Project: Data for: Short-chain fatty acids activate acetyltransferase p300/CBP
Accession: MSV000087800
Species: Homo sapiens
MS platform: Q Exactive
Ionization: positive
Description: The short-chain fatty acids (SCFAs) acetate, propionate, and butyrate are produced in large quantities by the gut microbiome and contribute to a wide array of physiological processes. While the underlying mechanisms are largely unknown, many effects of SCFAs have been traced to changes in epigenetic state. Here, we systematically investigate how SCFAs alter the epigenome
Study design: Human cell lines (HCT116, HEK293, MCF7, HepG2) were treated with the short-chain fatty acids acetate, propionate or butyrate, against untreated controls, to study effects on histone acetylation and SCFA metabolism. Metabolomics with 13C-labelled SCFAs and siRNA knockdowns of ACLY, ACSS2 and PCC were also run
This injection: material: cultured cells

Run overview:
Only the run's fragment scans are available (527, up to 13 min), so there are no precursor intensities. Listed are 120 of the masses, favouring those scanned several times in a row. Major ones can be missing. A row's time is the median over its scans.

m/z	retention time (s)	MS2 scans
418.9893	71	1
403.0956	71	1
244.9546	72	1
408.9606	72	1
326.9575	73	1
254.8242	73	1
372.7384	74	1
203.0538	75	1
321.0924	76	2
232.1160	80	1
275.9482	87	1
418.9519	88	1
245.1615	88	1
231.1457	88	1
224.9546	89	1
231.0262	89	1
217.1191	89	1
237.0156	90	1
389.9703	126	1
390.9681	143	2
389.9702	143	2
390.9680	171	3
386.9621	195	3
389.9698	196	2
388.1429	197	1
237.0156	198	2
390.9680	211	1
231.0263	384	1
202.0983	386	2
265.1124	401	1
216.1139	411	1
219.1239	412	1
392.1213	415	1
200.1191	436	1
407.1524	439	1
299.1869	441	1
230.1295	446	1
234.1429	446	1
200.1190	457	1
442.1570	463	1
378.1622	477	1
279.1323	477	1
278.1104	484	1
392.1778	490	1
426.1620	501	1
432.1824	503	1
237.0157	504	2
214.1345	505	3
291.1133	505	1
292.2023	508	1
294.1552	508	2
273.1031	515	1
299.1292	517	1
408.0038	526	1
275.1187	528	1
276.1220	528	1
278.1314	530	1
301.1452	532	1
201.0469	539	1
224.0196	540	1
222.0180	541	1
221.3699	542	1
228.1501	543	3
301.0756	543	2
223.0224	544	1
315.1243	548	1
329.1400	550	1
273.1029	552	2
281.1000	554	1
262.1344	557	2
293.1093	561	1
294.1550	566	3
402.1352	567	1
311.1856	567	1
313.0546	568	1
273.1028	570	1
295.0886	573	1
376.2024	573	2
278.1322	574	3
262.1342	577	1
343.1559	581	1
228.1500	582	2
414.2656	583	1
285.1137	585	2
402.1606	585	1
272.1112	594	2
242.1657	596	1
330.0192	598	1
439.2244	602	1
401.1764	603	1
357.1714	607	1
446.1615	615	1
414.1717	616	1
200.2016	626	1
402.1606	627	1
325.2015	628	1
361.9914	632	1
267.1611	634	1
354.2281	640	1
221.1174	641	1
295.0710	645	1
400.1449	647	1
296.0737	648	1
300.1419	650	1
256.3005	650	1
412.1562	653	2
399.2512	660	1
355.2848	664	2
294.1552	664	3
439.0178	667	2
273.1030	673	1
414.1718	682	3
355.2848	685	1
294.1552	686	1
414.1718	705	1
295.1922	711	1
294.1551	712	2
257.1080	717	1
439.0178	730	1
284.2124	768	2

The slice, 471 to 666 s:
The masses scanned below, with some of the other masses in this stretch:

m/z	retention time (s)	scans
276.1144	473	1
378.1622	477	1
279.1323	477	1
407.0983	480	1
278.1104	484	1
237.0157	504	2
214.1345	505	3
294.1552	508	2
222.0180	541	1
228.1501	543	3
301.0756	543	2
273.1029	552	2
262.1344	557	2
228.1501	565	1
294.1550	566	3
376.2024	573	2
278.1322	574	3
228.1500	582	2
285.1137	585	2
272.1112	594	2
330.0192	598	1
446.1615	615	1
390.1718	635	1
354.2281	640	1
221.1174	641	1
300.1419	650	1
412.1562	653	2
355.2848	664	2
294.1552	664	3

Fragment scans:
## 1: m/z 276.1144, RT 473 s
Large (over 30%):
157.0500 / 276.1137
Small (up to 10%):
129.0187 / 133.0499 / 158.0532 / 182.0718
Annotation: No confident match or formula.

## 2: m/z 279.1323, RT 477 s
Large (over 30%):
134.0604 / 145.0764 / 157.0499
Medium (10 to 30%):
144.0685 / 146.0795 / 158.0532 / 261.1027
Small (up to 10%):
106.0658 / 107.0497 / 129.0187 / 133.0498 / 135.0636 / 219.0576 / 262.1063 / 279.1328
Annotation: Low-mass fragments fit 157.0499 C7H9O4+, 133.0498 C5H9O4+.

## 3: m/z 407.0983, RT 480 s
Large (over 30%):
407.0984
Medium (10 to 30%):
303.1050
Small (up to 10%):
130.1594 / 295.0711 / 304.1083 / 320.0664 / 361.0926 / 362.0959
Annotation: Mass differences fit CH2O2 to 361.0926. Low-mass fragments fit 130.1594 C8H20N+.

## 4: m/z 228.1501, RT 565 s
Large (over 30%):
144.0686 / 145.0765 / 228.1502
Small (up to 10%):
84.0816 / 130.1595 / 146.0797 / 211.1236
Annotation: Likely formula C14H17N3 ([M+H]+, ion C14H18N3+). Estimated probability 0.99. Class: Quinolines and derivatives.
Fragment ions:
  228.1502 precursor
  211.1236 C14H15N2+ (NH3 lost)
  145.0765 C9H9N2+ (C5H9N lost)
  144.0686 C9H8N2+•
  84.0816 C5H10N+

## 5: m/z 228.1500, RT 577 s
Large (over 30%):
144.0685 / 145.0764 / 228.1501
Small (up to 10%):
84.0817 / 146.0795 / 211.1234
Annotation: Likely formula C14H17N3 ([M+H]+, ion C14H18N3+). Estimated probability 0.99. Class: Quinolines and derivatives.
Fragment ions:
  228.1501 precursor
  211.1234 C14H15N2+ (NH3 lost)
  145.0764 C9H9N2+ (C5H9N lost)
  144.0685 C9H8N2+•
  84.0817 C5H10N+

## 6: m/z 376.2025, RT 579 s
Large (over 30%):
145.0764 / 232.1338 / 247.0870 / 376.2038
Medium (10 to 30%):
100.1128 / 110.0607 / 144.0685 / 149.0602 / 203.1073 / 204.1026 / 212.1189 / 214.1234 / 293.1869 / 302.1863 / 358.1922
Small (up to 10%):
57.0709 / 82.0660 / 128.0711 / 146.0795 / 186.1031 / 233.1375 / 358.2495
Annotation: Formula C23H25N3O2 ([M+H]+), rings plus double bonds: 13. No structure assigned.
Fragment ions:
  376.2038 precursor
  358.1922 C23H24N3O+ (H2O lost)
  247.0870 C16H11N2O+
  232.1338 C14H18NO2+
  214.1234 C14H16NO+
  212.1189 C13H14N3+
  204.1026 C12H14NO2+
  203.1073 C13H15O2+
  149.0602 C9H9O2+
  145.0764 C9H9N2+
  144.0685 C9H8N2+•
  128.0711 C6H10NO2+
  110.0607 C6H8NO+
  100.1128 C6H14N+
  82.0660 C5H8N+
  57.0709 C4H9+

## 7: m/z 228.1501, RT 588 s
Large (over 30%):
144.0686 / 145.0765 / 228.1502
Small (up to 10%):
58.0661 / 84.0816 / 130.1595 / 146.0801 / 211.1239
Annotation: Likely formula C14H17N3 ([M+H]+, ion C14H18N3+). Estimated probability 0.99. Class: Quinolines and derivatives.
Fragment ions:
  228.1502 precursor
  211.1239 C14H15N2+ (NH3 lost)
  145.0765 C9H9N2+ (C5H9N lost)
  144.0686 C9H8N2+•
  84.0816 C5H10N+
  58.0661 C3H8N+

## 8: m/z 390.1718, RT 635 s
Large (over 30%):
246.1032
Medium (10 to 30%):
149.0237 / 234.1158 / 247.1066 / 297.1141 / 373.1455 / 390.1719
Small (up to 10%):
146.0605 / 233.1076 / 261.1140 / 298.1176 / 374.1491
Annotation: Ion formula probably C25H20N5+. Estimated probability 0.66.
Fragment ions:
  390.1719 precursor
  373.1455 C25H17N4+ (NH3 lost)
  297.1141 C19H13N4+ (C6H7N lost)
  246.1032 C16H12N3+
  234.1158 C16H14N2+•

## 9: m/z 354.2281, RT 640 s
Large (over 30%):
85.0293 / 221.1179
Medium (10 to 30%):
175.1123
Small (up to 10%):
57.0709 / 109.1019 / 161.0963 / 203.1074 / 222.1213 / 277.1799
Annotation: Ion formula probably C19H32NO5+. The call may need more than this one scan. Estimated probability 0.62.
Fragment ions:
  221.1179 C13H17O3+
  175.1123 C12H15O+
  161.0963 C11H13O+
  85.0293 C4H5O2+
  57.0709 C4H9+

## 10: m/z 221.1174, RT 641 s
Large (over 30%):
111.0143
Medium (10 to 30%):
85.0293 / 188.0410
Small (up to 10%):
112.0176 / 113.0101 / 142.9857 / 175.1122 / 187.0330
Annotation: Likely formula C13H16O3 ([M+H]+, ion C13H17O3+).

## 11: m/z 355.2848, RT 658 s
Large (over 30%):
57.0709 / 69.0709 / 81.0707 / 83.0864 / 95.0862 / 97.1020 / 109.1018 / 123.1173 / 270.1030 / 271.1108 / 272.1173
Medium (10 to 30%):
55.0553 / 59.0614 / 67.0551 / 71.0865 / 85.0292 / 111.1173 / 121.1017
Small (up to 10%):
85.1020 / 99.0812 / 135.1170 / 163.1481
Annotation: Ion formula C21H39O4+; adduct and structure open. Estimated probability 1.00.
Fragment ions:
  163.1481 C12H19+
  135.1170 C10H15+
  123.1173 C9H15+
  121.1017 C9H13+
  111.1173 C8H15+
  109.1018 C8H13+
  99.0812 C6H11O+
  97.1020 C7H13+
  95.0862 C7H11+
  85.1020 C6H13+
  85.0292 C4H5O2+
  83.0864 C6H11+
  81.0707 C6H9+
  71.0865 C5H11+
  69.0709 C5H9+
  67.0551 C5H7+
  57.0709 C4H9+
  55.0553 C4H7+

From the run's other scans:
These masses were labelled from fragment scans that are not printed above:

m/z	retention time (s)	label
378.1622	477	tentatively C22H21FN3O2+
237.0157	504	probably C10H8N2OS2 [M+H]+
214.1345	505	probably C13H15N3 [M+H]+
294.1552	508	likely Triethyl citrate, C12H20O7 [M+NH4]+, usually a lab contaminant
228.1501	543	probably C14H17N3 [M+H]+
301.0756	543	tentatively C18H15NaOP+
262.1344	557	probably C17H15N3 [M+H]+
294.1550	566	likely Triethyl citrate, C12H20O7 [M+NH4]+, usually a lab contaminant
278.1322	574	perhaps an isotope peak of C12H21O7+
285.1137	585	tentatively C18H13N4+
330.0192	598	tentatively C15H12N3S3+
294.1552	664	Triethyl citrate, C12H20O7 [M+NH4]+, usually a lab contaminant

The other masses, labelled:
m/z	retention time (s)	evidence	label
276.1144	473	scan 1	unknown
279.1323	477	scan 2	unknown
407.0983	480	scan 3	unknown
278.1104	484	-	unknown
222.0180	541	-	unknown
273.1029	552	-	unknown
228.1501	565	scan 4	probably C14H17N3 [M+H]+
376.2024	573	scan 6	probably C23H25N3O2 [M+H]+
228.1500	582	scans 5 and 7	probably C14H17N3 [M+H]+
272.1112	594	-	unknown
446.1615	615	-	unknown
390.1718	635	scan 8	tentatively C25H20N5+
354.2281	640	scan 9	tentatively C19H32NO5+
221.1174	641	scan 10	probably C13H16O3 [M+H]+
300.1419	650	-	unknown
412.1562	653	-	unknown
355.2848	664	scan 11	C21H39O4+